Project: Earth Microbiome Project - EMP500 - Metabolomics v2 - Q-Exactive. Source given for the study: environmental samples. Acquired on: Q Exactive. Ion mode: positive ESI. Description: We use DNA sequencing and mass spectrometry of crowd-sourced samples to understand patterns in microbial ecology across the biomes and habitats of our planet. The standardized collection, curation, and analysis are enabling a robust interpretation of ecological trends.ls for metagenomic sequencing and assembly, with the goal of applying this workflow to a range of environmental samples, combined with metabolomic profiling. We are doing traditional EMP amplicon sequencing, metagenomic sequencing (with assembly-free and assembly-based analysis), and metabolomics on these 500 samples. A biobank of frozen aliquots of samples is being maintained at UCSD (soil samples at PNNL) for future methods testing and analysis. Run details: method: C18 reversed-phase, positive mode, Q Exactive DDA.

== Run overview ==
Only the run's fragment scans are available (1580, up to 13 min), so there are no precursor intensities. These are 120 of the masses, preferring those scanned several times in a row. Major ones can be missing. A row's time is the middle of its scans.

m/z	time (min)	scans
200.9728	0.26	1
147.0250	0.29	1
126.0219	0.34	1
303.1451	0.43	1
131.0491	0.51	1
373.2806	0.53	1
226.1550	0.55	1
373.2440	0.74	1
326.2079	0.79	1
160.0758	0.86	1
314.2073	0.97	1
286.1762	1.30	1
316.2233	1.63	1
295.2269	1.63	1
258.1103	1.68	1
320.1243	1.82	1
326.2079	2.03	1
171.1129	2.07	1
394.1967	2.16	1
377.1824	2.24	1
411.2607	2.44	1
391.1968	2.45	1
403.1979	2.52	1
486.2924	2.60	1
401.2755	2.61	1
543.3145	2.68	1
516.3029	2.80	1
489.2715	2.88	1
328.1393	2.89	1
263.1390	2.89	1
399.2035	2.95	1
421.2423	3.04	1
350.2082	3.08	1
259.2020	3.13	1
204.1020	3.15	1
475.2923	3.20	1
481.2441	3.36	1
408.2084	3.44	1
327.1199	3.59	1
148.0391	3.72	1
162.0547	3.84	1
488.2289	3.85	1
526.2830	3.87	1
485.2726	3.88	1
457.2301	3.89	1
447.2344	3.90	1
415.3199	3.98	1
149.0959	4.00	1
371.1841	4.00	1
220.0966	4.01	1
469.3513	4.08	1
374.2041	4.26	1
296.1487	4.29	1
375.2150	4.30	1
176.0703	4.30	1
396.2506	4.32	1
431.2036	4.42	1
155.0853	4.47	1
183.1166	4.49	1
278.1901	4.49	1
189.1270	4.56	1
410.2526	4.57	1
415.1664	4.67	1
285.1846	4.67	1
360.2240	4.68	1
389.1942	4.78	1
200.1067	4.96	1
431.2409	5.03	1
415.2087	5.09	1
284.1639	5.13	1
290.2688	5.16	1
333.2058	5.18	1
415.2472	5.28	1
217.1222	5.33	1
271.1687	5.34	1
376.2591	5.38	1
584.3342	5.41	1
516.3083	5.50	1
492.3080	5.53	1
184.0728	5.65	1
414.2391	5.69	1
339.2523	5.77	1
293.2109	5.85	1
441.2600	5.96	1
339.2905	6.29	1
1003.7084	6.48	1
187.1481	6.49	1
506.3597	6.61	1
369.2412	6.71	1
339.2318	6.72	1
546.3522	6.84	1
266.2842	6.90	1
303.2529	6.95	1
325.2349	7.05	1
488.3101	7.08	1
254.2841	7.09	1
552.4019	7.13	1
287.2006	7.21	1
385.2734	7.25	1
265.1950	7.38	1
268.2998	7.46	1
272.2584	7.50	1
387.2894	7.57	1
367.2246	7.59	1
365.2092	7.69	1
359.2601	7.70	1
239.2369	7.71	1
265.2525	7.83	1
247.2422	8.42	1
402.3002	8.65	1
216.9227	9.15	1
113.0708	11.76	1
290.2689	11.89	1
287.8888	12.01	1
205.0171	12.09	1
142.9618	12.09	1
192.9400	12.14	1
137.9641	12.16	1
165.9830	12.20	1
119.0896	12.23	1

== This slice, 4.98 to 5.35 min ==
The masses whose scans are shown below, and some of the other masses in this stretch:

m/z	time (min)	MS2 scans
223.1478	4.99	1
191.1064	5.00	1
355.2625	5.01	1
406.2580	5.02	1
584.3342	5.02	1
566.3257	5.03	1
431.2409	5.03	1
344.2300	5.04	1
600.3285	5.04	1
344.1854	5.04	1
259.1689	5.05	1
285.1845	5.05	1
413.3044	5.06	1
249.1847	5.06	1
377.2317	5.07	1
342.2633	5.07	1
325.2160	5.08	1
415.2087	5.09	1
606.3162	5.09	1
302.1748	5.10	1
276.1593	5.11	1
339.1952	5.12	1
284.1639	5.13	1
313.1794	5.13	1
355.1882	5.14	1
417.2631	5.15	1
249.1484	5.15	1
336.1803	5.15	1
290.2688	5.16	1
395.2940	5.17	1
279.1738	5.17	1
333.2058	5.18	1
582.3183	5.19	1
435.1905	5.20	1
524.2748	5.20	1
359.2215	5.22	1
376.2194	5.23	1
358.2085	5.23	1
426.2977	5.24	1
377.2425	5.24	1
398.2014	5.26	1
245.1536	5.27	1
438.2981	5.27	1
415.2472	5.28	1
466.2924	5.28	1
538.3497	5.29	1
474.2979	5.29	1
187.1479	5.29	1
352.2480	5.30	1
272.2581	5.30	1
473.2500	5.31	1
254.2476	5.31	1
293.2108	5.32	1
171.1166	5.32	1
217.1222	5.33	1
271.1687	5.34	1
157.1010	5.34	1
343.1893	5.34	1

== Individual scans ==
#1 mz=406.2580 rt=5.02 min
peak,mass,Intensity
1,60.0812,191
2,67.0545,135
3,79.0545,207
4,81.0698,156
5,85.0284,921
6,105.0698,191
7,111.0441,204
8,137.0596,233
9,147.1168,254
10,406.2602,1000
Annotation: Ion formula probably C23H36NO5+.
Assigned peaks:
  406.2602 C23H36NO5+ precursor
  147.1168 C11H15+
  137.0596 C8H9O2+
  111.0441 C6H7O2+
  105.0698 C8H9+
  85.0284 C4H5O2+
  81.0698 C6H9+
  79.0545 C6H7+
  67.0545 C5H7+
  60.0812 C3H10N+

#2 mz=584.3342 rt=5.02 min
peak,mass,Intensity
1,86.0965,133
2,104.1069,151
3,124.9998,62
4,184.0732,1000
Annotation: A weak lead: LPC 22:6;O, C30H50NO8P, [M+H]+.
Assigned peaks:
  184.0732 C5H15NO4P+
  124.9998 C2H6O4P+
  104.1069 C5H14NO+
  86.0965 C5H12N+

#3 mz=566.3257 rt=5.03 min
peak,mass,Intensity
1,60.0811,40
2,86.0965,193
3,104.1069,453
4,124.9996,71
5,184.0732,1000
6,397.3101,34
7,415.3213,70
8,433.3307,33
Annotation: Appears at about the same time as scan 2, and together they fit one molecule, C30H50NO8P, as [M+H]+ there and [M+H-H2O]+ here. The ion is then C30H49NO7P+.
Assigned peaks:
  415.3213 C27H43O3+ (loss of C3H6NO4P)
  184.0732 C5H15NO4P+
  124.9996 C2H6O4P+
  104.1069 C5H14NO+
  86.0965 C5H12N+
  60.0811 C3H10N+

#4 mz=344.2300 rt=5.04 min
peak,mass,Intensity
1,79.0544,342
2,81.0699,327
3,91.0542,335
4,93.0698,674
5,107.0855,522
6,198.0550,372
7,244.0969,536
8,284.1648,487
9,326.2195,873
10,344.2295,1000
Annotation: The ion is C22H31O3+. What was isolated is the M+1 isotope of that ion.

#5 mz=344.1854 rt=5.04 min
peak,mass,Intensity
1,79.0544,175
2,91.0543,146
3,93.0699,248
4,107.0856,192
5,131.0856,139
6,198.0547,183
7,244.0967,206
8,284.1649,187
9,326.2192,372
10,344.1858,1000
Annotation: Ion formula probably C20H26NO4+.
Assigned peaks:
  344.1858 C20H26NO4+ precursor
  284.1649 C18H22NO2+ (loss of C2H4O2)
  244.0967 C14H14NO3+ (loss of C6H12O)
  198.0547 C12H8NO2+ (loss of C8H18O2)
  131.0856 C10H11+
  107.0856 C8H11+
  93.0699 C7H9+
  91.0543 C7H7+
  79.0544 C6H7+

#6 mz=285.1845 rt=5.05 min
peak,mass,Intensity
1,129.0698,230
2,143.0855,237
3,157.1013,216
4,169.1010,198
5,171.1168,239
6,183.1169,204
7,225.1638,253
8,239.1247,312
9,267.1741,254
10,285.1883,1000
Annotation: Losses from the precursor: H2O to 267.1741, C2H4O2 to 225.1638. Low-mass fragments fit 171.1168 C13H15+, 169.1010 C13H13+, 157.1013 C12H13+, 143.0855 C11H11+, 129.0698 C10H9+.

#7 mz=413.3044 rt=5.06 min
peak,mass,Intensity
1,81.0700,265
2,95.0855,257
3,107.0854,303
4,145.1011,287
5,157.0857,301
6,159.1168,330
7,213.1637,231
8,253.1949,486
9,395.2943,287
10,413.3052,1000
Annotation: Level 3: related to the [M+H-2H2O]+ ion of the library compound, CC(CCC(O)C(C)C(=O)O)C1CCC2C3C(O)CC4CC(O)CCC4(C)C3CCC12C, with -H2 (-2.0157 Da). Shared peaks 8, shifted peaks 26. Ion formula C27H41O3+. The scaffold is a hypothesis.
Assigned peaks:
  413.3052 C27H41O3+ precursor
  395.2943 C27H39O2+ (loss of H2O)
  253.1949 C19H25+ (loss of C8H16O3)
  213.1637 C16H21+
  159.1168 C12H15+
  157.0857 C8H13O3+
  145.1011 C11H13+
  107.0854 C8H11+
  95.0855 C7H11+

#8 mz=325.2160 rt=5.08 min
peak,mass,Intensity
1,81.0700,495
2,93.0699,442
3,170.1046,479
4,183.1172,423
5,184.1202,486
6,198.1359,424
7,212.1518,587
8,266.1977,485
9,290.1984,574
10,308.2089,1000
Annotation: The ion is C22H29O2+. Some main peaks are unassigned, so the spectrum may be mixed.

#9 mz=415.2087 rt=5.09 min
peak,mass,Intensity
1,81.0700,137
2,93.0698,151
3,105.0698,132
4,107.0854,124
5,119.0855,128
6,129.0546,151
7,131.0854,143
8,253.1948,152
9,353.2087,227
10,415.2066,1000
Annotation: Ion formula probably C22H32NaO6+.
Assigned peaks:
  415.2066 C22H32NaO6+ precursor
  353.2087 C21H30NaO3+ (loss of CH2O3)
  253.1948 C19H25+ (loss of C3H7NaO6)
  131.0854 C10H11+
  129.0546 C6H9O3+
  119.0855 C9H11+
  107.0854 C8H11+
  105.0698 C8H9+
  93.0698 C7H9+
  81.0700 C6H9+

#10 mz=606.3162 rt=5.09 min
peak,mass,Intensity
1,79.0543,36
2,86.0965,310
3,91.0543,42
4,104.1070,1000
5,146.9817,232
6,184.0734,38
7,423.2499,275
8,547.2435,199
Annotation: Elutes with scan 2, and the two masses fit one molecule, C30H50NO8P, as [M+H]+ there and [M+Na]+ here. A weak lead: PC 22:5, C30H50NO8P, [M+Na]+.
Assigned peaks:
  547.2435 C27H41NaO8P+ (loss of C3H9N)
  146.9817 C2H5NaO4P+
  104.1070 C5H14NO+
  91.0543 C7H7+
  86.0965 C5H12N+

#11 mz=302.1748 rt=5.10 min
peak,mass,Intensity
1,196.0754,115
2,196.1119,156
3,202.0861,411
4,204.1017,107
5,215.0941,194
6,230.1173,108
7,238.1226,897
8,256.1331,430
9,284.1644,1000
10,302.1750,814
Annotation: The ion is C18H24NO3+.
Assigned peaks:
  302.1750 C18H24NO3+ precursor
  284.1644 C18H22NO2+ (loss of H2O)
  256.1331 C16H18NO2+ (loss of C2H6O)
  238.1226 C16H16NO+
  230.1173 C14H16NO2+ (loss of C4H8O)
  215.0941 C13H13NO2+•
  204.1017 C12H14NO2+ (loss of C6H10O)
  202.0861 C12H12NO2+ (loss of C6H12O)
  196.1119 C14H14N+ (loss of C4H10O3)

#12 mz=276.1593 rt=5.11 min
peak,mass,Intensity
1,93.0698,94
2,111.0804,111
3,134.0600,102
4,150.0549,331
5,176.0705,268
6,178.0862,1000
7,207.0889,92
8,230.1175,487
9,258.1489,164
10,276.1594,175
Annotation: The ion is C16H22NO3+.
Assigned peaks:
  276.1594 C16H22NO3+ precursor
  258.1489 C16H20NO2+ (loss of H2O)
  230.1175 C14H16NO2+ (loss of C2H6O)
  178.0862 C10H12NO2+ (loss of C6H10O)
  176.0705 C10H10NO2+ (loss of C6H12O)
  150.0549 C8H8NO2+ (loss of C8H14O)
  134.0600 C8H8NO+ (loss of C8H14O2)
  111.0804 C7H11O+ (loss of C9H11NO2)
  93.0698 C7H9+ (loss of C9H13NO3)

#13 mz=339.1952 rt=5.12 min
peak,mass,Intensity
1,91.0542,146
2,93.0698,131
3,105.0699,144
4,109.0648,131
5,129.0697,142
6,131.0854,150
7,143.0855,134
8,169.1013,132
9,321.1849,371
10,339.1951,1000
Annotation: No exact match. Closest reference: Iloprost, CC#CCC(C)C(O)C=CC1C(O)CC2CC(=CCCCC(=O)O)CC21 ([M+H-2H2O]+ 325.2162), shifted by +13.9793 (+O -H2). (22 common, 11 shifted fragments) Ion formula C22H27O3+. The link is tentative.
Assigned peaks:
  339.1951 C22H27O3+ precursor
  321.1849 C22H25O2+ (loss of H2O)
  169.1013 C13H13+ (loss of C9H14O3)
  143.0855 C11H11+ (loss of C11H16O3)
  131.0854 C10H11+
  129.0697 C10H9+
  109.0648 C7H9O+
  105.0699 C8H9+
  93.0698 C7H9+
  91.0542 C7H7+

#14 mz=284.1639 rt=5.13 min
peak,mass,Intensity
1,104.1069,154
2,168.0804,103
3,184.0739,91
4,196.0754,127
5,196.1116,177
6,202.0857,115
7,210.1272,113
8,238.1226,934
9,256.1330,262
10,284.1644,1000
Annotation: C18H22NO2+; most likely C18H21NO2 as [M+H]+. No structure assigned.
Assigned peaks:
  284.1644 C18H22NO2+ precursor
  256.1330 C16H18NO2+ (loss of C2H4)
  238.1226 C16H16NO+ (loss of C2H6O)
  210.1272 C15H16N+ (loss of C3H6O2)
  202.0857 C12H12NO2+ (loss of C6H10)
  196.1116 C14H14N+ (loss of C4H8O2)
  196.0754 C13H10NO+ (loss of C5H12O)
  168.0804 C12H10N+ (loss of C6H12O2)
  104.1069 C5H14NO+ (loss of C13H8O)

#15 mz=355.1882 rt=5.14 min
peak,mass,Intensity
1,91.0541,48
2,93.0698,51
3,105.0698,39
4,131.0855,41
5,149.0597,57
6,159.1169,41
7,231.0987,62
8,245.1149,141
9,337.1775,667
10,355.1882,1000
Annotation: C20H28NaO4+; most likely C20H28O4 as [M+Na]+. No structure assigned.
Assigned peaks:
  355.1882 C20H28NaO4+ precursor
  337.1775 C20H26NaO3+ (loss of H2O)
  245.1149 C13H18NaO3+ (loss of C7H10O)
  231.0987 C12H16NaO3+ (loss of C8H12O)
  159.1169 C12H15+ (loss of C8H13NaO4)
  149.0597 C9H9O2+
  131.0855 C10H11+
  105.0698 C8H9+
  93.0698 C7H9+
  91.0541 C7H7+

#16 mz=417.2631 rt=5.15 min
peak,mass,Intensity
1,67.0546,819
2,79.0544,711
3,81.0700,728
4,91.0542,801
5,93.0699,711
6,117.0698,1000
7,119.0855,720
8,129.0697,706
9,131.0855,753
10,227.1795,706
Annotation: The ion is C25H37O5+.
Assigned peaks:
  227.1795 C17H23+ (loss of C8H14O5)
  131.0855 C10H11+
  129.0697 C10H9+
  119.0855 C9H11+
  117.0698 C9H9+
  93.0699 C7H9+
  91.0542 C7H7+
  81.0700 C6H9+
  79.0544 C6H7+
  67.0546 C5H7+

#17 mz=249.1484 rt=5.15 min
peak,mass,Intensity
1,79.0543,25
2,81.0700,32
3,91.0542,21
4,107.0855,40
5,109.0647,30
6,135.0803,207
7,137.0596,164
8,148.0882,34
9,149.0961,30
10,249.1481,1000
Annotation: C15H21O3+; most likely C15H20O3 as [M+H]+. No structure assigned.
Assigned peaks:
  249.1481 C15H21O3+ precursor
  149.0961 C10H13O+ (loss of C5H8O2)
  148.0882 C10H12O+•
  137.0596 C8H9O2+ (loss of C7H12O)
  135.0803 C9H11O+ (loss of C6H10O2)
  109.0647 C7H9O+ (loss of C8H12O2)
  107.0855 C8H11+ (loss of C7H10O3)
  91.0542 C7H7+ (loss of C8H14O3)
  81.0700 C6H9+ (loss of C9H12O3)
  79.0543 C6H7+ (loss of C9H14O3)

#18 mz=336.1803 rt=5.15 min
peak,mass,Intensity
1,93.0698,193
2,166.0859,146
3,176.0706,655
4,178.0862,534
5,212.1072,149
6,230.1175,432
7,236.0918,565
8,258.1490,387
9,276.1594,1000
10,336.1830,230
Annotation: The ion is C18H26NO5+.
Assigned peaks:
  336.1830 C18H26NO5+ precursor
  276.1594 C16H22NO3+ (loss of C2H4O2)
  258.1490 C16H20NO2+ (loss of C2H6O3)
  236.0918 C12H14NO4+ (loss of C6H12O)
  230.1175 C14H16NO2+ (loss of C4H10O3)
  178.0862 C10H12NO2+ (loss of C8H14O3)
  176.0706 C10H10NO2+ (loss of C8H16O3)
  166.0859 C9H12NO2+ (loss of C9H14O3)
  93.0698 C7H9+

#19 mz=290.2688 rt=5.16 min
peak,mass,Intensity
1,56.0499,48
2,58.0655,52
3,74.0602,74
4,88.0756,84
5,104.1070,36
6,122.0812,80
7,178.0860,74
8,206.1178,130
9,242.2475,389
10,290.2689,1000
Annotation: Tentatively dodecyl-hydroxy-bis(2-hydroxyethyl)azanium, CCCCCCCCCCCC[N+](O)(CCO)CCO or a related isomer (C16H36NO3, [M]+).
Assigned peaks:
  290.2689 C16H36NO3+ precursor
  242.2475 C15H32NO+ (loss of CH4O2)
  122.0812 C4H12NO3+ (loss of C12H24)
  104.1070 C5H14NO+ (loss of C11H22O2)
  88.0756 C4H10NO+
  74.0602 C3H8NO+
  58.0655 C3H8N+
  56.0499 C3H6N+

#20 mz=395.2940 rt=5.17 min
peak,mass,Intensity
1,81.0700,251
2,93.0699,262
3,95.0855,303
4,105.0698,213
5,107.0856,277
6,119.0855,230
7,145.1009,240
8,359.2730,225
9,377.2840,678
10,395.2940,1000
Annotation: The ion is C27H39O2+.
Chance of each structure:
  0.19 Calcipotriol, C=C1C(=CC=C2CCCC3(C)C2CCC3C(C)C=CC(O)C2CC2)CC(O)CC1O as [M+H-H2O]+
  0.05 C=C1CCC(O)CC1=CC=C1CCCC2(C)C(C(C)CC#CC(C)(C)O)=CCC12 as [M+H]+
  0.04 C=C1C(=CC=C2CCCC3(C)C2CCC3C(C)CCC(O)C2(C)CO2)CC(O)CC1O as [M+H-2H2O]+
  0.03 CC(C=CC(=O)C(C)(C)O)C1CCC2C3C(O)C=C4CC(O)CCC4(C)C3CCC12C as [M+H-2H2O]+ (in silico)
  0.69 something else
Assigned peaks:
  395.2940 C27H39O2+ precursor
  377.2840 C27H37O+ (loss of H2O)
  359.2730 C27H35+ (loss of 2 H2O)
  145.1009 C11H13+
  119.0855 C9H11+
  107.0856 C8H11+
  105.0698 C8H9+
  95.0855 C7H11+
  93.0699 C7H9+
  81.0700 C6H9+

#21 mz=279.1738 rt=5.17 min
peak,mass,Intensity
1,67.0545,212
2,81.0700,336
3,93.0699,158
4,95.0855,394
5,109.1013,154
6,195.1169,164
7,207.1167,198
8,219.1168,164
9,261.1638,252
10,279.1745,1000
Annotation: Losses from the precursor: H2O to 261.1638. Low-mass fragments fit 109.1013 C8H13+, 95.0855 C7H11+, 93.0699 C7H9+, 81.0700 C6H9+, 67.0545 C5H7+. Formula candidates: C12H27N2O3S+, score 0.15.

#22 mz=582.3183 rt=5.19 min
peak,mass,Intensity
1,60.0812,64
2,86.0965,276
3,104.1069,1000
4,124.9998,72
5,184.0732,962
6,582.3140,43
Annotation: Ion formula probably C30H49NO8P+.
Assigned peaks:
  582.3140 C30H49NO8P+ precursor
  184.0732 C5H15NO4P+
  124.9998 C2H6O4P+
  104.1069 C5H14NO+
  86.0965 C5H12N+
  60.0812 C3H10N+

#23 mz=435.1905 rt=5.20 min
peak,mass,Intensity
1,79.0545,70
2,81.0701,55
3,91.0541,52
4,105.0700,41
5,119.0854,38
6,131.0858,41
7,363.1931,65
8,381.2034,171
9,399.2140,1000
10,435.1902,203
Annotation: C22H33ClNaO5+; most likely C22H33ClO5 as [M+Na]+. No structure assigned.
Assigned peaks:
  435.1902 C22H33ClNaO5+ precursor
  399.2140 C22H32NaO5+ (loss of HCl)
  131.0858 C10H11+
  105.0700 C8H9+
  91.0541 C7H7+
  81.0701 C6H9+
  79.0545 C6H7+

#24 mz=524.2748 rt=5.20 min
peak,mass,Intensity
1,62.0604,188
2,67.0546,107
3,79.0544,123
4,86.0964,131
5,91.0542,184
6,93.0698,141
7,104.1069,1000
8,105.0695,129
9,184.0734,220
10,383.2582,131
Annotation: Low-mass fragments fit 105.0695 C8H9+, 104.1069 C5H14NO+, 93.0698 C7H9+, 91.0542 C7H7+, 86.0964 C5H12N+, 79.0544 C6H7+, 67.0546 C5H7+, 62.0604 C2H8NO+. Possible markers: 104.1069 (choline), 91.0542 (benzyl or tropylium). Formula candidates: C29H38N3O6+, score 0.17.

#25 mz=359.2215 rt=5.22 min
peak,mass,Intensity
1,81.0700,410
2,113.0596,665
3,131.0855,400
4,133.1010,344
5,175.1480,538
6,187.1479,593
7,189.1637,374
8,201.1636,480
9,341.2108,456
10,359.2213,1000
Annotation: The ion is C22H31O4+.
Assigned peaks:
  359.2213 C22H31O4+ precursor
  341.2108 C22H29O3+ (loss of H2O)
  201.1636 C15H21+ (loss of C7H10O4)
  189.1637 C14H21+ (loss of C8H10O4)
  187.1479 C14H19+ (loss of C8H12O4)
  175.1480 C13H19+ (loss of C9H12O4)
  133.1010 C10H13+
  131.0855 C10H11+
  113.0596 C6H9O2+
  81.0700 C6H9+

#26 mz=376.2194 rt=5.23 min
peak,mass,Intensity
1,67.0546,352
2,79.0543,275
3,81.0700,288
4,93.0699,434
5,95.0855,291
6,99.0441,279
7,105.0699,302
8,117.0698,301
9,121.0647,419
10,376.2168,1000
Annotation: The ion is C22H31O5+. What was isolated is the M+1 isotope of that ion.

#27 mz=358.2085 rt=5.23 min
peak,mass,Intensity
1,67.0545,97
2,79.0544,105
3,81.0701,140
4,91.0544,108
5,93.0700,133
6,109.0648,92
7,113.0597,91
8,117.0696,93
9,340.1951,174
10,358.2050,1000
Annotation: Low-mass fragments fit 117.0696 C9H9+, 113.0597 C6H9O2+, 109.0648 C7H9O+, 93.0700 C7H9+, 91.0544 C7H7+, 81.0701 C6H9+, 79.0544 C6H7+, 67.0545 C5H7+. Possible markers: 91.0544 (benzyl or tropylium).

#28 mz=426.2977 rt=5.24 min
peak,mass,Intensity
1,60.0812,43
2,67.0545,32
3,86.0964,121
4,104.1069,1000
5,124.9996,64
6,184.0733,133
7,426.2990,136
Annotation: A weak lead: LPC O-12:0, C20H44NO6P, [M+H]+.
Assigned peaks:
  426.2990 C20H45NO6P+ precursor
  184.0733 C5H15NO4P+
  124.9996 C2H6O4P+
  104.1069 C5H14NO+
  86.0964 C5H12N+
  60.0812 C3H10N+

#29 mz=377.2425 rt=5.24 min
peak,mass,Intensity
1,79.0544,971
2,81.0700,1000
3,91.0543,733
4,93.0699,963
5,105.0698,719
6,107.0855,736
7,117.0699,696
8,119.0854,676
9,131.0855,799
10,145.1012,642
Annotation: Ion formula probably C21H33N2O4+. Another ion of the same compound would help confirm this.
Assigned peaks:
  145.1012 C11H13+
  131.0855 C10H11+
  119.0854 C9H11+
  117.0699 C9H9+
  107.0855 C8H11+
  105.0698 C8H9+
  93.0699 C7H9+
  91.0543 C7H7+
  81.0700 C6H9+
  79.0544 C6H7+

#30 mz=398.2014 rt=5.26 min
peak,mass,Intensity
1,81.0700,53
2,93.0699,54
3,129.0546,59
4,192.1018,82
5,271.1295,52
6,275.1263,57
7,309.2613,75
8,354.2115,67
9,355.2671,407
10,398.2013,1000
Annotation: Losses from the precursor: CO2 to 354.2115. Low-mass fragments fit 129.0546 C6H9O3+, 93.0699 C7H9+, 81.0700 C6H9+.

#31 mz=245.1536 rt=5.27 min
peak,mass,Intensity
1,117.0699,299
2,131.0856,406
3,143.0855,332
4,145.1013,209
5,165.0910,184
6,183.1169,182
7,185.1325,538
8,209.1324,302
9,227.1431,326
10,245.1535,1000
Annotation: Losses from the precursor: H2O to 227.1431, 2 H2O to 209.1324, C2H4O2 to 185.1325. Low-mass fragments fit 145.1013 C11H13+, 143.0855 C11H11+, 131.0856 C10H11+, 117.0699 C9H9+.

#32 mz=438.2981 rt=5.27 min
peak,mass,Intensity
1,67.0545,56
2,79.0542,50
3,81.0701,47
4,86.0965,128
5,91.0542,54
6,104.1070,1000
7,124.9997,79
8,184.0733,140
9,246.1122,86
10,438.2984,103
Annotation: A weak lead: LPC O-13:1, C21H44NO6P, [M+H]+.
Assigned peaks:
  438.2984 C21H45NO6P+ precursor
  184.0733 C5H15NO4P+
  124.9997 C2H6O4P+
  104.1070 C5H14NO+
  91.0542 C7H7+
  86.0965 C5H12N+
  81.0701 C6H9+
  79.0542 C6H7+
  67.0545 C5H7+

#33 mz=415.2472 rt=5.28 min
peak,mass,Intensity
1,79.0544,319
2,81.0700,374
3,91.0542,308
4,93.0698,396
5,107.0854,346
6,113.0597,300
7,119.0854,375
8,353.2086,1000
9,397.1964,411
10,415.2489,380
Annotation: Ion formula probably C25H35O5+. A better scan would help confirm this.
Assigned peaks:
  415.2489 C25H35O5+ precursor
  119.0854 C9H11+
  113.0597 C6H9O2+
  107.0854 C8H11+
  93.0698 C7H9+
  91.0542 C7H7+
  81.0700 C6H9+
  79.0544 C6H7+

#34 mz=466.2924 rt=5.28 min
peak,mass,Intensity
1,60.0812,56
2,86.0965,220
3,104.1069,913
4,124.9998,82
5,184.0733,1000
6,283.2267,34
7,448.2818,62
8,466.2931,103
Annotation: Level 3: LPC 14:1 | C22H44NO7P | [M+H]+.
Assigned peaks:
  466.2931 C22H45NO7P+ precursor
  448.2818 C22H43NO6P+ (loss of H2O)
  184.0733 C5H15NO4P+
  124.9998 C2H6O4P+
  104.1069 C5H14NO+
  86.0965 C5H12N+
  60.0812 C3H10N+

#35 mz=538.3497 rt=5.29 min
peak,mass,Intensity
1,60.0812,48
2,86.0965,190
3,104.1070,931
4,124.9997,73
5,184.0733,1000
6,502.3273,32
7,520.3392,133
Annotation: Lipid LPC 18:1;O (C26H52NO8P, [M+H]+); chains and positions are not fixed.
Assigned peaks:
  520.3392 C26H51NO7P+ (loss of H2O)
  184.0733 C5H15NO4P+
  124.9997 C2H6O4P+
  104.1070 C5H14NO+
  86.0965 C5H12N+
  60.0812 C3H10N+

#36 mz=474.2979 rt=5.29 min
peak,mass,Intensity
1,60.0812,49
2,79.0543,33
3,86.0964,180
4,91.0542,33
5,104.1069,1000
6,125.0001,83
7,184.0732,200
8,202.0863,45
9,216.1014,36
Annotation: Ion formula probably C24H45NO6P+.
Assigned peaks:
  202.0863 C12H12NO2+
  184.0732 C5H15NO4P+
  125.0001 C2H6O4P+
  104.1069 C5H14NO+
  86.0964 C5H12N+
  60.0812 C3H10N+

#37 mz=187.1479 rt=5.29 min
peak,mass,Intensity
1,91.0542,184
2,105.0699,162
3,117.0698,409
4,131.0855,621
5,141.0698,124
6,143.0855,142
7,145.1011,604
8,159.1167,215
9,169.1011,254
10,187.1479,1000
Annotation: The ion is C14H19+.
Assigned peaks:
  187.1479 C14H19+ precursor
  159.1167 C12H15+ (loss of C2H4)
  145.1011 C11H13+ (loss of C3H6)
  143.0855 C11H11+ (loss of C3H8)
  131.0855 C10H11+ (loss of C4H8)
  117.0698 C9H9+ (loss of C5H10)
  105.0699 C8H9+ (loss of C6H10)
  91.0542 C7H7+ (loss of C7H12)

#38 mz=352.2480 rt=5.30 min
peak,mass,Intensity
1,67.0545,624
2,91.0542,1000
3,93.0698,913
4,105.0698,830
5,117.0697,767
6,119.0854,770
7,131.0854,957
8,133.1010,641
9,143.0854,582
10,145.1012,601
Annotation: C20H34NO4+; most likely C20H30O4 as [M+NH4]+. No structure assigned.
Assigned peaks:
  145.1012 C11H13+
  143.0854 C11H11+
  133.1010 C10H13+
  131.0854 C10H11+
  119.0854 C9H11+
  117.0697 C9H9+
  105.0698 C8H9+
  93.0698 C7H9+
  91.0542 C7H7+
  67.0545 C5H7+

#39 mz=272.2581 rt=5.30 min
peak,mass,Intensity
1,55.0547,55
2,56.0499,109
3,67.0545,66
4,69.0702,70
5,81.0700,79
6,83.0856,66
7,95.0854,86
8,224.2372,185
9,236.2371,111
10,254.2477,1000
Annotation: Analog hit: SPB 17:1;O2 | [M+H]+ | delta -14.0157 | -CH2. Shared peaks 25, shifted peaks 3. Ion C16H34NO2+, neutral C16H33NO2. Most simply one CH2 fewer (demethylated form or lower homolog), position undetermined.
Assigned peaks:
  254.2477 C16H32NO+ (loss of H2O)
  236.2371 C16H30N+ (loss of 2 H2O)
  224.2372 C15H30N+ (loss of CH4O2)
  95.0854 C7H11+
  83.0856 C6H11+ (loss of C10H23NO2)
  81.0700 C6H9+
  69.0702 C5H9+
  67.0545 C5H7+
  56.0499 C3H6N+
  55.0547 C4H7+

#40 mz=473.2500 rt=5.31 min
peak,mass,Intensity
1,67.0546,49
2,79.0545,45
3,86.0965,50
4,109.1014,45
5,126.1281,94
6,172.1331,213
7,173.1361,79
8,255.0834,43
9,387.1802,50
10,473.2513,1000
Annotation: Low-mass fragments fit 172.1331 C9H18NO2+, 126.1281 C8H16N+, 109.1014 C8H13+, 86.0965 C5H12N+, 79.0545 C6H7+, 67.0546 C5H7+. Possible markers: 86.0965 (leucine or isoleucine immonium). Formula candidates: C23H41N2O4S2+, score 0.31.

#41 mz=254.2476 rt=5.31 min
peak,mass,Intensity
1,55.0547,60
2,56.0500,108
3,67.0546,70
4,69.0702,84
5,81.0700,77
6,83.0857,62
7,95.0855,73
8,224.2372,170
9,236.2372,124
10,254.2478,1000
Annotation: Appears at about the same time as scan 39, and together they fit one molecule, C16H33NO2, as [M+H]+ there and [M+H-H2O]+ here. So this ion is probably C16H32NO+.
Assigned peaks:
  254.2478 C16H32NO+ precursor
  236.2372 C16H30N+ (loss of H2O)
  224.2372 C15H30N+ (loss of CH2O)
  95.0855 C7H11+ (loss of C9H21NO)
  83.0857 C6H11+ (loss of C10H21NO)
  81.0700 C6H9+ (loss of C10H23NO)
  69.0702 C5H9+ (loss of C11H23NO)
  67.0546 C5H7+ (loss of C11H25NO)
  56.0500 C3H6N+ (loss of C13H26O)
  55.0547 C4H7+ (loss of C12H25NO)

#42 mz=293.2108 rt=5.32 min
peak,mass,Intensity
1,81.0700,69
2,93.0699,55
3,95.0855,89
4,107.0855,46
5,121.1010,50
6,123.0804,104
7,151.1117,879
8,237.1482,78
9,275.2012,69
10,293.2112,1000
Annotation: The ion is C18H29O3+.
Assigned peaks:
  293.2112 C18H29O3+ precursor
  275.2012 C18H27O2+ (loss of H2O)
  237.1482 C14H21O3+ (loss of C4H8)
  151.1117 C10H15O+ (loss of C8H14O2)
  123.0804 C8H11O+ (loss of C10H18O2)
  121.1010 C9H13+ (loss of C9H16O3)
  107.0855 C8H11+ (loss of C10H18O3)
  95.0855 C7H11+ (loss of C11H18O3)
  93.0699 C7H9+
  81.0700 C6H9+

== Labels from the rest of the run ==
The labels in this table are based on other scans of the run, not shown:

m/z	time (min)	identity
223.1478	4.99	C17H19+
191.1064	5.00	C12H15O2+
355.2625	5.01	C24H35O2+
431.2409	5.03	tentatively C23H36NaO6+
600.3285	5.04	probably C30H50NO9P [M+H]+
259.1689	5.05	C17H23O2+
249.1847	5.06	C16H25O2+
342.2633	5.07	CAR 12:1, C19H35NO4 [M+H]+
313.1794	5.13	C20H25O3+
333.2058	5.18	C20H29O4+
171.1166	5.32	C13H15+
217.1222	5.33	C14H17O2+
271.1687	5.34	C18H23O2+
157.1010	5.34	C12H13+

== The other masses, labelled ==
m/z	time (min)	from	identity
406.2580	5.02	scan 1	tentatively C23H36NO5+
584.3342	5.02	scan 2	tentatively LPC 22:6;O, C30H50NO8P [M+H]+
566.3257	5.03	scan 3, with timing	probably [M+H-H2O]+ of the molecule that gives 584.3342 (tentatively LPC 22:6;O)
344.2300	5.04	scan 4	perhaps an isotope peak of C22H31O3+
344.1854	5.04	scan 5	tentatively C20H26NO4+
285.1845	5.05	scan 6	unassigned
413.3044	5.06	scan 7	C27H41O3+
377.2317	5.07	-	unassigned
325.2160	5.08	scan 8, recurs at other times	probably C22H29O2+ (the spectrum may be mixed) (perhaps background, or a peak's tail)
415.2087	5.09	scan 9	tentatively C22H32NaO6+
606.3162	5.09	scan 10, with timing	probably [M+Na]+ of the molecule that gives 584.3342 (tentatively LPC 22:6;O)
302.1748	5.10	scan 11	C18H24NO3+
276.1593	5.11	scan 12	C16H22NO3+
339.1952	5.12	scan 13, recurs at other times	C22H27O3+ (perhaps background, or a peak's tail)
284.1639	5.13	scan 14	probably C18H21NO2 [M+H]+
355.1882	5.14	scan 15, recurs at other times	probably C20H28O4 [M+Na]+ (perhaps background, or a peak's tail)
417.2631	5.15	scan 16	C25H37O5+
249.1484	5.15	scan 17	probably C15H20O3 [M+H]+
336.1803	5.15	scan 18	C18H26NO5+
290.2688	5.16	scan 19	tentatively dodecyl-hydroxy-bis(2-hydroxyethyl)azanium or an isomer, C16H36NO3 [M]+, usually a lab contaminant
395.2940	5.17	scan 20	C27H39O2+
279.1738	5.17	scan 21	unassigned
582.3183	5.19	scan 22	tentatively C30H49NO8P+
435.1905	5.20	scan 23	probably C22H33ClO5 [M+Na]+
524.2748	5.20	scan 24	unassigned
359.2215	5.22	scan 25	C22H31O4+
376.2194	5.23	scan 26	perhaps an isotope peak of C22H31O5+
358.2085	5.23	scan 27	unassigned
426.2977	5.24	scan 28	tentatively LPC O-12:0, C20H44NO6P [M+H]+, often an added standard
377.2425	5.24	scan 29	tentatively C21H33N2O4+
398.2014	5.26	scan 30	unassigned
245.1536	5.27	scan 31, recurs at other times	unassigned (perhaps background, or a peak's tail)
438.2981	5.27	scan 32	tentatively LPC O-13:1, C21H44NO6P [M+H]+
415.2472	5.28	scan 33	tentatively C25H35O5+
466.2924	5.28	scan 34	LPC 14:1, C22H44NO7P [M+H]+
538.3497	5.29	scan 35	LPC 18:1;O, C26H52NO8P [M+H]+
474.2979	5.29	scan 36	tentatively C24H45NO6P+
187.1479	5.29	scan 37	C14H19+
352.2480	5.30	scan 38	probably C20H30O4 [M+NH4]+
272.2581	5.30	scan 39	probably C16H33NO2 [M+H]+
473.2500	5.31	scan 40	unassigned
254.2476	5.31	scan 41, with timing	probably [M+H-H2O]+ of the molecule that gives 272.2581 (C16H33NO2)
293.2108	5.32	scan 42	C18H29O3+
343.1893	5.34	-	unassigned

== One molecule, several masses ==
- At 5.02 min, 3 masses probably come from one molecule, tentatively LPC 22:6;O (C30H50NO8P): 584.3342 [M+H]+, 606.3162 [M+Na]+ and 566.3257 [M+H-H2O]+.
- At 5.30 min, 2 masses probably come from one molecule, C16H33NO2: 272.2581 [M+H]+ and 254.2476 [M+H-H2O]+.